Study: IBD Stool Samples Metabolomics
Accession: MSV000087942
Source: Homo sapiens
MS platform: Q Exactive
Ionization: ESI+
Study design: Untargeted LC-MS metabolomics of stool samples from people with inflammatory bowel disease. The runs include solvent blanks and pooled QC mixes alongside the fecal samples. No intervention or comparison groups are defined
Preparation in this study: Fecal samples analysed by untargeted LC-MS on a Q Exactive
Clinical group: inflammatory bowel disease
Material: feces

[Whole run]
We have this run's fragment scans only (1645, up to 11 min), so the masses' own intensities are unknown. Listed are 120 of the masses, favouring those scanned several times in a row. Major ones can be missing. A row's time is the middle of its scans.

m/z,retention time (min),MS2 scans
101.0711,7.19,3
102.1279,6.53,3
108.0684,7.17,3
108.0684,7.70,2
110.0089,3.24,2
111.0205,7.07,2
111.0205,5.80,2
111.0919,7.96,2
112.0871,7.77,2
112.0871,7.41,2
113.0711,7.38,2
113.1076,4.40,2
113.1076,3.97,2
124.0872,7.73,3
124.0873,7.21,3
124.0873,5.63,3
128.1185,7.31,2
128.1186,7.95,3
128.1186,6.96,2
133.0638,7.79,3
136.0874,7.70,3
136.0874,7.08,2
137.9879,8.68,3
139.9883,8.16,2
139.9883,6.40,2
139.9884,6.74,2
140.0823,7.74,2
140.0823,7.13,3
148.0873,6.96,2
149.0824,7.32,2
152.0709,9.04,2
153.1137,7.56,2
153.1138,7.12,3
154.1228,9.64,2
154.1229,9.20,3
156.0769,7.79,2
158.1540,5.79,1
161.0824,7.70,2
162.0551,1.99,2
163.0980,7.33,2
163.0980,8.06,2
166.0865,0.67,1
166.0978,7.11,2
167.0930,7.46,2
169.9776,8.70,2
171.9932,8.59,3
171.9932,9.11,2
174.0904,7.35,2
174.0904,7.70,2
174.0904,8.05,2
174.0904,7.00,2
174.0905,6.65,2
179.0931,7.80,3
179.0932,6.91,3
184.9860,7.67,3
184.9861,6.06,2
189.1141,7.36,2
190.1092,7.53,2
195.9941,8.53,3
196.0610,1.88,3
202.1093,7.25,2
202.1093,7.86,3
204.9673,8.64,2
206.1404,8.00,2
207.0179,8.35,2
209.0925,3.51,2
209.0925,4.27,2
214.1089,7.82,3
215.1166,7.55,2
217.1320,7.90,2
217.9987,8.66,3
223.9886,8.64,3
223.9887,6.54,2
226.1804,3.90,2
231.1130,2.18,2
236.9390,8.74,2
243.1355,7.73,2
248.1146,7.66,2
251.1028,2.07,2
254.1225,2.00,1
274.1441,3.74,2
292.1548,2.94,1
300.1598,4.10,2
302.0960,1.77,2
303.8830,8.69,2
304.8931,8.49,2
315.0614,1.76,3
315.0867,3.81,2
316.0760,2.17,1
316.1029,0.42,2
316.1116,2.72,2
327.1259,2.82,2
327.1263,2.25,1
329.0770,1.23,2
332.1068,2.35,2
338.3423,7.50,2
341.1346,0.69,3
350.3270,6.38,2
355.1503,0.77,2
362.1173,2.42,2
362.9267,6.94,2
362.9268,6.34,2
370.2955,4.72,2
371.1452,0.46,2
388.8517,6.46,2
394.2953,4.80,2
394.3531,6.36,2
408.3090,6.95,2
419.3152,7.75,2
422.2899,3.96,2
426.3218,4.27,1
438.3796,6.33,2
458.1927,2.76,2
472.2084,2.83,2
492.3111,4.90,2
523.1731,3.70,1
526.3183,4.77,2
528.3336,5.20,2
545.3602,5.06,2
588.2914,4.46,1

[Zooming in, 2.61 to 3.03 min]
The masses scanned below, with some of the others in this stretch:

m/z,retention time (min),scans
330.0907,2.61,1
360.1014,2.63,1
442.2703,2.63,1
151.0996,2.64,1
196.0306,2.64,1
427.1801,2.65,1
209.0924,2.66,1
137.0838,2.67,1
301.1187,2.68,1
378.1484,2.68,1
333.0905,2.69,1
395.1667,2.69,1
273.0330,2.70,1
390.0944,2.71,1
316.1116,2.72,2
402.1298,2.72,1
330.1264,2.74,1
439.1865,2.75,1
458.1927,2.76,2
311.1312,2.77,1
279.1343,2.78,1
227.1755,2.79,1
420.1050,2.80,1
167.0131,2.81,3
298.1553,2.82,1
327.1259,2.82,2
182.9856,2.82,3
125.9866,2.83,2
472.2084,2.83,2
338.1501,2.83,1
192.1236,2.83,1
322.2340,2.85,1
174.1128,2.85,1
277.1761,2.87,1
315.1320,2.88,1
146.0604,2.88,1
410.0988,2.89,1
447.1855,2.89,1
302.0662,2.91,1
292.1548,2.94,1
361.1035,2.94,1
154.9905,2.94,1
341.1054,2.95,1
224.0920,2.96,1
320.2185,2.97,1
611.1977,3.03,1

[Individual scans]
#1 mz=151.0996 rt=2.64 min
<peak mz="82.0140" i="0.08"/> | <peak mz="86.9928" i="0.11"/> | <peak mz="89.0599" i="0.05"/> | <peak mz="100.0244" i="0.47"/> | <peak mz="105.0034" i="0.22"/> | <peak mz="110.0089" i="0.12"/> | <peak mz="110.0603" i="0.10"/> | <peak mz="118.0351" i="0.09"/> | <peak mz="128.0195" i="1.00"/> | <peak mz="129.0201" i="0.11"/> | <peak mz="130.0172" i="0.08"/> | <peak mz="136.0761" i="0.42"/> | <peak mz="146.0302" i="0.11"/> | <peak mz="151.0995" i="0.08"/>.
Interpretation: Fragments with one fitting formula: 136.0761 C8H10NO+, 110.0603 C6H8NO+. Possible markers: 136.0761 (tyrosine immonium). No formula scored well. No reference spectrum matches.

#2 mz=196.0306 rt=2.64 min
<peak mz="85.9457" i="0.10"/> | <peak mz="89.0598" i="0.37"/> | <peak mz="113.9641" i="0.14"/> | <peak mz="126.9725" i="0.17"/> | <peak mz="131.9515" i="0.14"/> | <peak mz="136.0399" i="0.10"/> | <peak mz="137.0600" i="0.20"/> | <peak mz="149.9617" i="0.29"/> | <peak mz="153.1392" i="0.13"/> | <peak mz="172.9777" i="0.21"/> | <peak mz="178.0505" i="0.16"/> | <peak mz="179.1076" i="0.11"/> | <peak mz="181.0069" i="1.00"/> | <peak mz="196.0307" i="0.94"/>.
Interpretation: No formula scored well. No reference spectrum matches.

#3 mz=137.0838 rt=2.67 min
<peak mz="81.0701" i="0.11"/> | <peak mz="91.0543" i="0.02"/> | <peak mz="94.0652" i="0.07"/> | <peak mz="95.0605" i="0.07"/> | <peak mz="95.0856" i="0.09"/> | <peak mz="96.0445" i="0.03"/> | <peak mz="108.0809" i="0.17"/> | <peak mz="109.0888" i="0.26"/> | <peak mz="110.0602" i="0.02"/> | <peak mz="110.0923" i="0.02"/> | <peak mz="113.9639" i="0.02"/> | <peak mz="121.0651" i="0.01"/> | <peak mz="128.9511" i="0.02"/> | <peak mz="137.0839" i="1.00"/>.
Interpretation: Neutral losses: CO to 109.0888. Fragments with one fitting formula: 121.0651 C8H9O+, 110.0602 C6H8NO+, 108.0809 C7H10N+, 96.0445 C5H6NO+, 95.0856 C7H11+, 95.0605 C5H7N2+, 94.0652 C6H8N+, 91.0543 C7H7+, 81.0701 C6H9+. No formula scored well. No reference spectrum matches.

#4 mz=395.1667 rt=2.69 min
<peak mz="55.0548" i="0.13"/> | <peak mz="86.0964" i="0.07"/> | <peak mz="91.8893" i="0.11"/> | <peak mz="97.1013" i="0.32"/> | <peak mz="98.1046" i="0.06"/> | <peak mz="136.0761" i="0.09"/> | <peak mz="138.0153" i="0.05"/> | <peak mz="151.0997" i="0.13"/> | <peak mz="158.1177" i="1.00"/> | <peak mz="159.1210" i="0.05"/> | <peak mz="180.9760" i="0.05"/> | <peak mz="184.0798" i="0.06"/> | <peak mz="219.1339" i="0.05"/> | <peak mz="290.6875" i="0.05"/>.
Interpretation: [M+H]+ of C15H26N2O10; best candidate, uncertain: CCCC(C)(COC(N)=O)COC(=O)NC1OC(C(=O)O)C(O)C(O)C1O. Confidence 0.61.
Chance of each structure for C15H26N2O10 [M+H]+: CCCC(C)(COC(N)=O)COC(=O)NC1OC(C(=O)O)C(O)C(O)C1O (0.61); none of these (0.39)
Peak formulas, by exact mass: 55.0548 C4H7+; 86.0964 C5H12N+; 97.1013 C7H13+; 136.0761 C8H10NO+; 151.0997 C9H13NO+•; 158.1177 C8H16NO2+; 219.1339 C9H19N2O4+

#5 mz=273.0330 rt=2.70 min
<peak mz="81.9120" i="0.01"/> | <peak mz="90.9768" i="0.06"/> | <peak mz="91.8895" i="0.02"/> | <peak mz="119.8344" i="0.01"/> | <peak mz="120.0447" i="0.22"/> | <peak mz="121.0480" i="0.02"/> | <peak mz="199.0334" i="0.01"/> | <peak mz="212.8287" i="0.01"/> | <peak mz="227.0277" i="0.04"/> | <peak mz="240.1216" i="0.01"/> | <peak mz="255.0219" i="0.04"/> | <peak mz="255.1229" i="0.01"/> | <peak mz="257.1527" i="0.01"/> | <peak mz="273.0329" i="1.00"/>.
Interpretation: Likely formula C13H8N2O3S ([M+H]+, ion C13H9N2O3S+). Confidence 0.74.
Peak formulas, by exact mass: 120.0447 C7H6NO+; 199.0334 C11H7N2S+; 227.0277 C12H7N2OS+; 255.0219 C13H7N2O2S+; 273.0329 C13H9N2O3S+ (precursor)

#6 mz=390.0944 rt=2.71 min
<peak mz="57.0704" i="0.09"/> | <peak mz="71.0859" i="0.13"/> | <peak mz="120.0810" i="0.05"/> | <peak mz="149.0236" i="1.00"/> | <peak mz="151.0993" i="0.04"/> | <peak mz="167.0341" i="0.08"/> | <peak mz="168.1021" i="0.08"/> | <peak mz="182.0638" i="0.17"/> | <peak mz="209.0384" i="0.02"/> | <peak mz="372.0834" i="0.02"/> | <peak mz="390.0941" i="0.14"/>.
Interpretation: Candidate ion formulas, none certain: C18H20N3O3S2+, score 0.83; C17H16N3O8+, score 0.13. The first would be C18H19N3O3S2 as [M+H]+. Assuming C18H20N3O3S2+: fragment formulas: 182.0638 C9H12NOS+, 168.1021 C9H14NO2+, 149.0236 C8H5O3+, 120.0810 C8H10N+, 71.0859 C5H11+, 57.0704 C4H9+. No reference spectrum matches.

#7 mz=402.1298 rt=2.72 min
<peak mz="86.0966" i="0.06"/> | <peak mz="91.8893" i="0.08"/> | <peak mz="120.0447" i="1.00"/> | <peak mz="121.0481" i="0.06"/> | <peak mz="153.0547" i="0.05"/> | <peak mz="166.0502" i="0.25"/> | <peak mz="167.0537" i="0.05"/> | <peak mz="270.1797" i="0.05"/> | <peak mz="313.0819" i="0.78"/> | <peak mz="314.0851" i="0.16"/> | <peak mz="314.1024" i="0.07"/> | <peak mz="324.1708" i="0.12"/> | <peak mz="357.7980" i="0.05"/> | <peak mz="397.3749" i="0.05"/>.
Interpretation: Best ion formula, uncertain: C19H20N3O7+. This ion alone may not settle the call. Confidence 0.52.
Peak formulas, by exact mass: 86.0966 C5H12N+; 120.0447 C7H6NO+; 153.0547 C8H9O3+; 166.0502 C8H8NO3+; 313.0819 C16H13N2O5+; 314.1024 C17H16NO5+

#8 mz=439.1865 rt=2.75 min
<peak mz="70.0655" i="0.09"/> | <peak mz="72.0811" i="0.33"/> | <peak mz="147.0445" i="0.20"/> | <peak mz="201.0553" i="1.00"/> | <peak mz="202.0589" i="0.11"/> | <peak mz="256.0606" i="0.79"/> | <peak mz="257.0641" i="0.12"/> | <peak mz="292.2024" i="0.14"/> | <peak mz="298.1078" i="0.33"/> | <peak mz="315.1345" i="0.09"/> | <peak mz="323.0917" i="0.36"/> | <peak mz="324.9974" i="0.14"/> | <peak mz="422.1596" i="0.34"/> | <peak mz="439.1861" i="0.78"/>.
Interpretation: Likely formula C24H26N2O6 ([M+H]+, ion C24H27N2O6+). Confidence 0.83.
Peak formulas, by exact mass: 70.0655 C4H8N+; 72.0811 C4H10N+; 147.0445 C9H7O2+; 201.0553 C12H9O3+; 256.0606 C14H10NO4+; 298.1078 C17H16NO4+; 315.1345 C17H19N2O4+; 323.0917 C19H15O5+; 422.1596 C24H24NO6+; 439.1861 C24H27N2O6+ (precursor)

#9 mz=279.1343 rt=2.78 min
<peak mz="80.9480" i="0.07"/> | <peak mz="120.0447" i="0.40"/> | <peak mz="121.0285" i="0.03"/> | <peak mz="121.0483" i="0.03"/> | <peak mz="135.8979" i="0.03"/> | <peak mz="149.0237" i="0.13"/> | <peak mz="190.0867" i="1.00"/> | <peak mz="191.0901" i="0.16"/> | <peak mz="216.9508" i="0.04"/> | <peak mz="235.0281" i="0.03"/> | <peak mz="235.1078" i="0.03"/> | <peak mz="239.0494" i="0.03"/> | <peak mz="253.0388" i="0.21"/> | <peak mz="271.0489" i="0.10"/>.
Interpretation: Likely formula C14H18N2O4 ([M+H]+, ion C14H19N2O4+). A better scan would help confirm this. Confidence 0.74.
Chance of each structure for C14H18N2O4 [M+H]+: methyl 2-[[4-(2-methylpropanoylamino)benzoyl]amino]acetate, COC(=O)CNC(=O)c1ccc(NC(=O)C(C)C)cc1 (0.23); none of these (0.77)
Peak formulas, by exact mass: 120.0447 C7H6NO+; 149.0237 C8H5O3+; 190.0867 C11H12NO2+

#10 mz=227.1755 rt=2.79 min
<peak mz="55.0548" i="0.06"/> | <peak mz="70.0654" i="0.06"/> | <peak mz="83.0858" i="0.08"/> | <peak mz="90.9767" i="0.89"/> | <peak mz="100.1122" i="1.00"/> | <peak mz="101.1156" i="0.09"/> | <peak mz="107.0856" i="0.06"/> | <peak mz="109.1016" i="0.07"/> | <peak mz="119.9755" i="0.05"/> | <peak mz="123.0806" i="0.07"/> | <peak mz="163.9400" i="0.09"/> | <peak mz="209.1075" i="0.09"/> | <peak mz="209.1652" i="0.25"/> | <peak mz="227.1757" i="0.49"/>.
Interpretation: Likely formula C12H22N2O2 ([M+H]+, ion C12H23N2O2+). A better scan would help confirm this. Confidence 0.76.
Peak formulas, by exact mass: 55.0548 C4H7+; 70.0654 C4H8N+; 83.0858 C6H11+; 100.1122 C6H14N+; 107.0856 C8H11+; 109.1016 C8H13+; 123.0806 C8H11O+; 209.1652 C12H21N2O+; 227.1757 C12H23N2O2+ (precursor)

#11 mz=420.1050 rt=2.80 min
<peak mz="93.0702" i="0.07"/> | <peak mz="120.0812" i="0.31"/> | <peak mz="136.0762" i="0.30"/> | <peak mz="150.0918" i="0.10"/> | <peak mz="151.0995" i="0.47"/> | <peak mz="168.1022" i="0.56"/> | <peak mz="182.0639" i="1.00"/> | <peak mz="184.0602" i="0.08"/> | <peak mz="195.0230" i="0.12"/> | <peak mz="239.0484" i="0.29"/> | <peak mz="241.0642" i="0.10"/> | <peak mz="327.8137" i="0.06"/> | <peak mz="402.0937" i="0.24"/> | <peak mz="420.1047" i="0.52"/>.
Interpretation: Neutral losses: H2O to 402.0937. Candidate ion formulas, none certain: C19H22N3O4S2+, score 0.79. The first would be C19H21N3O4S2 as [M+H]+. Assuming C19H22N3O4S2+: peaks explained: 402.0937 C19H20N3O3S2+, 241.0642 C10H13N2O3S+, 184.0602 C8H10NO4+, 182.0639 C9H12NOS+, 168.1022 C9H14NO2+, 150.0918 C9H12NO+, 136.0762 C8H10NO+, 120.0812 C8H10N+, 93.0702 C7H9+. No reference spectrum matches.

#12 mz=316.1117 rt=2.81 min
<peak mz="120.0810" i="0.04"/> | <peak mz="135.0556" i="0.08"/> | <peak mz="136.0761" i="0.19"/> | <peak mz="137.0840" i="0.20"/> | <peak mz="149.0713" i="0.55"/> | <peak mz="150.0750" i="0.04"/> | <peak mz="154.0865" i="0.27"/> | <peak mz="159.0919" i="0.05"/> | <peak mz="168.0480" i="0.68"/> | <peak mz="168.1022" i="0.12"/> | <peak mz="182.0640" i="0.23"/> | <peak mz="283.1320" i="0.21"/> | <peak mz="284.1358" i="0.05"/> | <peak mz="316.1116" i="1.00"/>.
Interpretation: Best structure, with high confidence: Omeprazole 4-desmethylthioether, COc1ccc2nc(SCc3[nH]cc(C)c(=O)c3C)[nH]c2c1 (C16H17N3O2S, [M+H]+). Confidence 0.91.
Chance of each structure for C16H17N3O2S [M+H]+: Omeprazole 4-desmethylthioether, COc1ccc2nc(SCc3[nH]cc(C)c(=O)c3C)[nH]c2c1 (0.91); none of these (0.09)
Peak formulas, by exact mass: 120.0810 C8H10N+; 135.0556 C7H7N2O+; 136.0761 C8H10NO+ (*Cc1[nH]cc(C)c(=O)c1C); 137.0840 C8H11NO+•; 149.0713 C8H9N2O+ (*c1nc2ccc(OC)cc2[nH]1); 154.0865 C8H12NO2+; 159.0919 C10H11N2+; 168.0480 C8H10NOS+ (*SCc1[nH]cc(C)c(=O)c1C); 168.1022 C9H14NO2+; 182.0640 C9H12NOS+; 283.1320 C16H17N3O2+•; 316.1116 C16H18N3O2S+ (precursor)

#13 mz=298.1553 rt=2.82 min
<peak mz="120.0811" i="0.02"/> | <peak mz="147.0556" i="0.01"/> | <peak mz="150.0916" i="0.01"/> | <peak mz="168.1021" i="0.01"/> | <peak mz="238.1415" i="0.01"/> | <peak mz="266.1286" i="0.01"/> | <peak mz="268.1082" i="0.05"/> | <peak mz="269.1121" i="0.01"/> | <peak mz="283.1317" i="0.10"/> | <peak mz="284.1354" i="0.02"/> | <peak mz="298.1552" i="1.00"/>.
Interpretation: [M+H]+ of C17H19N3O2; best candidate, uncertain: COc1ccc2nc(Cc3ncc(C)c(OC)c3C)[nH]c2c1. Confidence 0.50.
Chance of each structure for C17H19N3O2 [M+H]+: COc1ccc2nc(Cc3ncc(C)c(OC)c3C)[nH]c2c1 (0.50); C=C1C(C)=C(OC)C(C)=CN1c1nc2ccc(OC)cc2[nH]1 (0.16); COc1ccc2c(c1)=NC(C)(c1ncc(C)c(OC)c1C)N=2 (0.04); none of these (0.30)
Peak formulas, by exact mass: 120.0811 C8H10N+; 147.0556 C8H7N2O+; 150.0916 C9H12NO+; 168.1021 C9H14NO2+; 266.1286 C16H16N3O+; 268.1082 C15H14N3O2+; 283.1317 C16H17N3O2+•; 298.1552 C17H20N3O2+ (precursor)

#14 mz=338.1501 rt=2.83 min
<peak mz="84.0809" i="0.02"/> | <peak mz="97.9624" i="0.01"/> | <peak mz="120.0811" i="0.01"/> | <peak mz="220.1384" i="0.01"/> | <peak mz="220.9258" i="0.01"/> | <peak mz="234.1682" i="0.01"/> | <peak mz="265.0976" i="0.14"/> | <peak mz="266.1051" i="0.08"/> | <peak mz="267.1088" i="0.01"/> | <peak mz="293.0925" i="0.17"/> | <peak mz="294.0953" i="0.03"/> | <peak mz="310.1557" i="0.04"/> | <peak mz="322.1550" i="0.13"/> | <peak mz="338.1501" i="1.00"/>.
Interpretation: [M+H]+ of C19H19N3O3, probably Zolpidem carboxylic acid, Cc1ccc2nc(-c3ccc(C(=O)O)cc3)c(CC(=O)N(C)C)n2c1. Confidence 0.81.
Chance of each structure for C19H19N3O3 [M+H]+: Zolpidem carboxylic acid, Cc1ccc2nc(-c3ccc(C(=O)O)cc3)c(CC(=O)N(C)C)n2c1 (0.81); Cc1ccc(-c2nc3ccc(C(=O)O)cn3c2CC(=O)N(C)C)cc1 (0.09); none of these (0.10)
Peak formulas, by exact mass: 84.0809 C5H10N+; 120.0811 C8H10N+; 265.0976 C16H13N2O2+ (*Cc1c(-c2ccc(C(=O)O)cc2)nc2ccc(C)cn12); 266.1051 C16H14N2O2+•; 293.0925 C17H13N2O3+; 310.1557 C18H20N3O2+; 338.1501 C19H20N3O3+ (precursor)

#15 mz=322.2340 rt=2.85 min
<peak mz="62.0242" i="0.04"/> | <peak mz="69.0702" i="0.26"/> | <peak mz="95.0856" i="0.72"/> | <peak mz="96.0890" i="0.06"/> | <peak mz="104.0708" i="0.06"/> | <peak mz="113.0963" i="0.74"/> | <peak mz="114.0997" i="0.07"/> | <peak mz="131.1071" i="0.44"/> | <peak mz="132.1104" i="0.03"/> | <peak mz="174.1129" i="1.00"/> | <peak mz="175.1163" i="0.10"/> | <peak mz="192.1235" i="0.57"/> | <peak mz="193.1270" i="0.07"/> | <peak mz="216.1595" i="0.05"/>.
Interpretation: Fragments with one fitting formula: 174.1129 C8H16NO3+, 131.1071 C7H15O2+, 113.0963 C7H13O+, 104.0708 C4H10NO2+, 95.0856 C7H11+, 69.0702 C5H9+. No formula scored well. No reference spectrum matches.

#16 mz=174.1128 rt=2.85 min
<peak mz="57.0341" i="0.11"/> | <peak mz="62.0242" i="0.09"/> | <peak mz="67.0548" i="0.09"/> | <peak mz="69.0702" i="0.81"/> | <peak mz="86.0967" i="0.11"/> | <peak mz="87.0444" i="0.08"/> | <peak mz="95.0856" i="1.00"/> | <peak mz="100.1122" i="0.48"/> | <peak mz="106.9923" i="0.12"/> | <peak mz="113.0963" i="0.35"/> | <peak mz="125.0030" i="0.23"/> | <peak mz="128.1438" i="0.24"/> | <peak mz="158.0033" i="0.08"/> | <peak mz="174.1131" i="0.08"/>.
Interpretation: Ion formula C8H16NO3+; adduct and structure open. Confidence 1.00.
Chance of each structure for C8H15NO3 [M+H]+: CC1CC(OC(N)=O)CC(C)O1 (in silico) (0.07); (3-hydroxy-5-methylcyclohexyl) carbamate, CC1CC(O)CC(OC(N)=O)C1 (0.03); none of these (0.90)
Peak formulas, by exact mass: 57.0341 C3H5O+; 62.0242 CH4NO2+; 67.0548 C5H7+; 69.0702 C5H9+; 86.0967 C5H12N+; 87.0444 C4H7O2+; 95.0856 C7H11+; 100.1122 C6H14N+; 113.0963 C7H13O+; 174.1131 C8H16NO3+ (precursor)

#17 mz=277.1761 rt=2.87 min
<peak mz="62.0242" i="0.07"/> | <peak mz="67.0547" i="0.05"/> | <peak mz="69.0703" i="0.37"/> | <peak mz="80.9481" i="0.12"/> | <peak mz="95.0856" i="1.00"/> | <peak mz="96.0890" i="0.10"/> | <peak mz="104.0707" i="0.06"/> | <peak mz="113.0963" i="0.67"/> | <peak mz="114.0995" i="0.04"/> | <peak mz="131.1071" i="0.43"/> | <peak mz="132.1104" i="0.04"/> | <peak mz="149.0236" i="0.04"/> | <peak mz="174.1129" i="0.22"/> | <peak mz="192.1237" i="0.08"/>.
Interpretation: [M+H]+ of C12H24N2O5; best candidate, uncertain: CC(O)CC(C)(COC(N)=O)COC(=O)NC(C)C. Confidence 0.53.
Chance of each structure for C12H24N2O5 [M+H]+: CC(O)CC(C)(COC(N)=O)COC(=O)NC(C)C (0.53); CCCNC(=O)OCC(C)(COC(N)=O)CC(C)O (in silico) (0.03); none of these (0.44)
Peak formulas, by exact mass: 62.0242 CH4NO2+; 67.0547 C5H7+; 69.0703 C5H9+; 95.0856 C7H11+; 104.0707 C4H10NO2+; 113.0963 C7H13O+; 131.1071 C7H15O2+; 149.0236 C8H5O3+; 174.1129 C8H16NO3+; 192.1237 C8H18NO4+

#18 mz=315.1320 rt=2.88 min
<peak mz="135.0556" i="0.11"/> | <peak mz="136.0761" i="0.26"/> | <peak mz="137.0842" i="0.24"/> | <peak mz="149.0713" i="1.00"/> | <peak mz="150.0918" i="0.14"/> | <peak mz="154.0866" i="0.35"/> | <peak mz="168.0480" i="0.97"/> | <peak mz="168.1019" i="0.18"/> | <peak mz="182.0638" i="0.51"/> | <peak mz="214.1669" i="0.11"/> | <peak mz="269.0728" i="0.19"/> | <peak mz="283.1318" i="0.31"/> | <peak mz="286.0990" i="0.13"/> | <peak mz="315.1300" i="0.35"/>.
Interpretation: Elutes with scan 17, and the two masses fit one molecule, C12H24N2O5, as [M+H]+ there and [M+K]+ here. The ion is then C12H24KN2O5+.
Peak formulas, by exact mass: 135.0556 C7H7N2O+; 136.0761 C8H10NO+; 137.0842 C8H11NO+•; 149.0713 C8H9N2O+; 150.0918 C9H12NO+; 154.0866 C8H12NO2+; 168.1019 C9H14NO2+; 315.1300 C12H24KN2O5+ (precursor)

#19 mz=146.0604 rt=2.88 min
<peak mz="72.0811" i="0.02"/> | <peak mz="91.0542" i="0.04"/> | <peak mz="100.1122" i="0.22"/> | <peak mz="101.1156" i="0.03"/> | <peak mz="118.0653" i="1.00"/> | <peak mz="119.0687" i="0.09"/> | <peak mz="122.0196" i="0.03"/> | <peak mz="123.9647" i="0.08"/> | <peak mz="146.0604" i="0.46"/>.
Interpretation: Ion formula C9H8NO+; adduct and structure open. Confidence 1.00.
Peak formulas, by exact mass: 118.0653 C8H8N+; 146.0604 C9H8NO+ (precursor)

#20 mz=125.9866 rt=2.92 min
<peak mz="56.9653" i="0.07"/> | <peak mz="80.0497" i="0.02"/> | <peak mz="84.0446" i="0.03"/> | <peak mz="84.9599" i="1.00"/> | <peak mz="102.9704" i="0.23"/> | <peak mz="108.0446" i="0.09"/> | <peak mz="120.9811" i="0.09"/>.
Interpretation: Reads as calcium adduct ion (CaC3H4NO2+). Confidence 0.65.

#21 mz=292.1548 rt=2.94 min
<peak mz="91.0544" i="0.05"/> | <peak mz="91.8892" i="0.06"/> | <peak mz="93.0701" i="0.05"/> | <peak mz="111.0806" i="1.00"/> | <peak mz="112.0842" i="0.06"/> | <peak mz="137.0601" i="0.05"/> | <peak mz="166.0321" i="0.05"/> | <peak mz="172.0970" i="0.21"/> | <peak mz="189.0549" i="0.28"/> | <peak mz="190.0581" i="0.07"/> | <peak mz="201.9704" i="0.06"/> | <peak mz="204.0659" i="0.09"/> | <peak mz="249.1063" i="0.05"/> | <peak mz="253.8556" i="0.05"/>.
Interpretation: Best ion formula, uncertain: C16H22NO4+. Confidence 0.69.
Peak formulas, by exact mass: 91.0544 C7H7+; 93.0701 C7H9+; 111.0806 C7H11O+; 137.0601 C8H9O2+; 172.0970 C8H14NO3+; 189.0549 C11H9O3+; 204.0659 C11H10NO3+

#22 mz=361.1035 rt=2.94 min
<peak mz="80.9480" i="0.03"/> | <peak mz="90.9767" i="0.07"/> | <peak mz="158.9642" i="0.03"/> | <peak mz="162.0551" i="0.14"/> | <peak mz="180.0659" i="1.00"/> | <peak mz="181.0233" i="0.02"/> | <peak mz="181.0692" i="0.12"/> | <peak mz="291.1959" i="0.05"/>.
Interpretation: Likely formula C17H16N2O7 ([M+H]+, ion C17H17N2O7+). A better scan would help confirm this. Confidence 0.85.
Peak formulas, by exact mass: 162.0551 C9H8NO2+; 180.0659 C9H10NO3+

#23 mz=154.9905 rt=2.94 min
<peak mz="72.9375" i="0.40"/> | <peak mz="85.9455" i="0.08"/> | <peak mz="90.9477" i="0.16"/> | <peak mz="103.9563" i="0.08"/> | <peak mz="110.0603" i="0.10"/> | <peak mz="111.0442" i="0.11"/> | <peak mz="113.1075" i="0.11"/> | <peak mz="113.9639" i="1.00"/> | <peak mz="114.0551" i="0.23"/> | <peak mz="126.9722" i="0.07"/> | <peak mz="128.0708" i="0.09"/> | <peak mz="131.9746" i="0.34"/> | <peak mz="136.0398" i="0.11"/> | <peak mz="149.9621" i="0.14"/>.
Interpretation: Reads as iron adduct ion (FeC4H7N2O+). Confidence 0.97.

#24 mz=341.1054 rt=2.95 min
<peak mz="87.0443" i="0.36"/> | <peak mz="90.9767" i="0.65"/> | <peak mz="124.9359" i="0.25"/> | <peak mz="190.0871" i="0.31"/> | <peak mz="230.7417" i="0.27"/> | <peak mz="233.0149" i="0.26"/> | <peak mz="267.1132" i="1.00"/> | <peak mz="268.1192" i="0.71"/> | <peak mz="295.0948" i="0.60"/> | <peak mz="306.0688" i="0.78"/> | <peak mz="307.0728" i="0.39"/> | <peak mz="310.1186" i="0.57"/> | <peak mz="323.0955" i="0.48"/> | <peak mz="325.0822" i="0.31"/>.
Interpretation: Best ion formula, uncertain: C19H18ClN2O2+. A better scan would help confirm this.

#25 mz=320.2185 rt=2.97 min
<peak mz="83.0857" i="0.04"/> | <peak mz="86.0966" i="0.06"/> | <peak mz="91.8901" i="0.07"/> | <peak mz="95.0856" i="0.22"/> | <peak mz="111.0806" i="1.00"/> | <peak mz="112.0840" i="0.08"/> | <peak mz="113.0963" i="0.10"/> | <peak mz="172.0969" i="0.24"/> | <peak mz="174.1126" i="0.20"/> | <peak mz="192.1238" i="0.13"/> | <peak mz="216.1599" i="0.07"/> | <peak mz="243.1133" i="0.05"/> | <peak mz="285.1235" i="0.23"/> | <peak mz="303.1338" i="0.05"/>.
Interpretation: Fragments with one fitting formula: 174.1126 C8H16NO3+, 172.0969 C8H14NO3+, 113.0963 C7H13O+, 111.0806 C7H11O+, 95.0856 C7H11+, 86.0966 C5H12N+. Candidate ion formulas, none certain: C14H30N3O5+, score 0.29. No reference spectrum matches.

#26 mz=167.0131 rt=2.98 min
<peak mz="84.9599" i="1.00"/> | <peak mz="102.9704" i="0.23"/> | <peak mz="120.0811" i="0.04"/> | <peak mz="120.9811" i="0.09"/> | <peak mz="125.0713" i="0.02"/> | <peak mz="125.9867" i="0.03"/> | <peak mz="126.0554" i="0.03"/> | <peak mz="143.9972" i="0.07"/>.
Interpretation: Likely inorganic or metal-containing ion. Confidence 0.80.

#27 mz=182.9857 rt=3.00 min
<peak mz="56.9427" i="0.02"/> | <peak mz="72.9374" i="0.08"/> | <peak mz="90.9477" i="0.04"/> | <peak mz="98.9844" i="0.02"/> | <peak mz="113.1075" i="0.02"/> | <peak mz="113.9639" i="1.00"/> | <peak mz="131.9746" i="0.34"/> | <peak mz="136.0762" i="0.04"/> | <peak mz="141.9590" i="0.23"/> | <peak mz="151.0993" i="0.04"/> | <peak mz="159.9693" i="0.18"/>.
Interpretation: Likely inorganic or metal-containing ion. Confidence 0.80.

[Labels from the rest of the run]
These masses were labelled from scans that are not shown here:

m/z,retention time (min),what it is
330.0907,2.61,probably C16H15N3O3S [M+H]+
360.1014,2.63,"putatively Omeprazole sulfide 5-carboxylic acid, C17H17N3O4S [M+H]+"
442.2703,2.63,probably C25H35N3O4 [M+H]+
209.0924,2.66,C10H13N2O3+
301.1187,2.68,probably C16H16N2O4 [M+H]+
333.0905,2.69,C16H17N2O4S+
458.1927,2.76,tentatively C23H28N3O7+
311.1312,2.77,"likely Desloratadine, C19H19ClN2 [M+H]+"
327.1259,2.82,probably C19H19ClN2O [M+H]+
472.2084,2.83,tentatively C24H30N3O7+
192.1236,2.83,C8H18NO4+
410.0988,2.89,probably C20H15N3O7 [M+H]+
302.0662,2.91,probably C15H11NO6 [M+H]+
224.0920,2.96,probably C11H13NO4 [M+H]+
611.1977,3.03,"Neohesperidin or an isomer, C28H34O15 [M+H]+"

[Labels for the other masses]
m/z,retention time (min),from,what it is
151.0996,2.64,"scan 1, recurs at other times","no label (perhaps background, or a peak's tail)"
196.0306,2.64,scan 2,no label
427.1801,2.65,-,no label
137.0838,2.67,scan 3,no label
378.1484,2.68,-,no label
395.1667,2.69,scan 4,"tentatively CCCC(C)(COC(N)=O)COC(=O)NC1OC(C(=O)O)C(O)C(O)C1O, C15H26N2O10 [M+H]+"
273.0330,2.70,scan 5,probably C13H8N2O3S [M+H]+
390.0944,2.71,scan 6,no label
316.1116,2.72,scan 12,"Omeprazole 4-desmethylthioether, C16H17N3O2S [M+H]+"
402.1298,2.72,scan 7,tentatively C19H20N3O7+
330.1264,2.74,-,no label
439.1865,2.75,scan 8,probably C24H26N2O6 [M+H]+
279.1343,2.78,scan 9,probably C14H18N2O4 [M+H]+
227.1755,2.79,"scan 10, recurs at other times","probably C12H22N2O2 [M+H]+ (perhaps background, or a peak's tail)"
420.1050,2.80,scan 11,no label
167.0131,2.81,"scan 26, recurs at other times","probably an inorganic or metal-containing ion (perhaps background, or a peak's tail)"
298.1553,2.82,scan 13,"tentatively COc1ccc2nc(Cc3ncc(C)c(OC)c3C)[nH]c2c1, C17H19N3O2 [M+H]+"
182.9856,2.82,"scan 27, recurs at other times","probably an inorganic or metal-containing ion (perhaps background, or a peak's tail)"
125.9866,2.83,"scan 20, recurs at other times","probably a calcium adduct ion (perhaps background, or a peak's tail)"
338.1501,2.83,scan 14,"likely Zolpidem carboxylic acid, C19H19N3O3 [M+H]+"
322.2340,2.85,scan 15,no label
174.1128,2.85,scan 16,C8H16NO3+
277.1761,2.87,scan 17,"tentatively CC(O)CC(C)(COC(N)=O)COC(=O)NC(C)C, C12H24N2O5 [M+H]+"
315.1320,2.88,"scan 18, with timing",probably [M+K]+ of the molecule that gives 277.1761 (tentatively CC(O)CC(C)(COC(N)=O)COC(=O)NC(C)C)
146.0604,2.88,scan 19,C9H8NO+
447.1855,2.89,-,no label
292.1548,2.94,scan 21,tentatively C16H22NO4+
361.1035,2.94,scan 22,probably C17H16N2O7 [M+H]+
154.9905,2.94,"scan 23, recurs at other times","probably an iron adduct ion (perhaps background, or a peak's tail)"
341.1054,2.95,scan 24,tentatively C19H18ClN2O2+
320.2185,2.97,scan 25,no label

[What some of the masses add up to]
- At 2.87 min, 2 masses probably come from one molecule, tentatively CC(O)CC(C)(COC(N)=O)COC(=O)NC(C)C (C12H24N2O5): 277.1761 [M+H]+ and 315.1320 [M+K]+.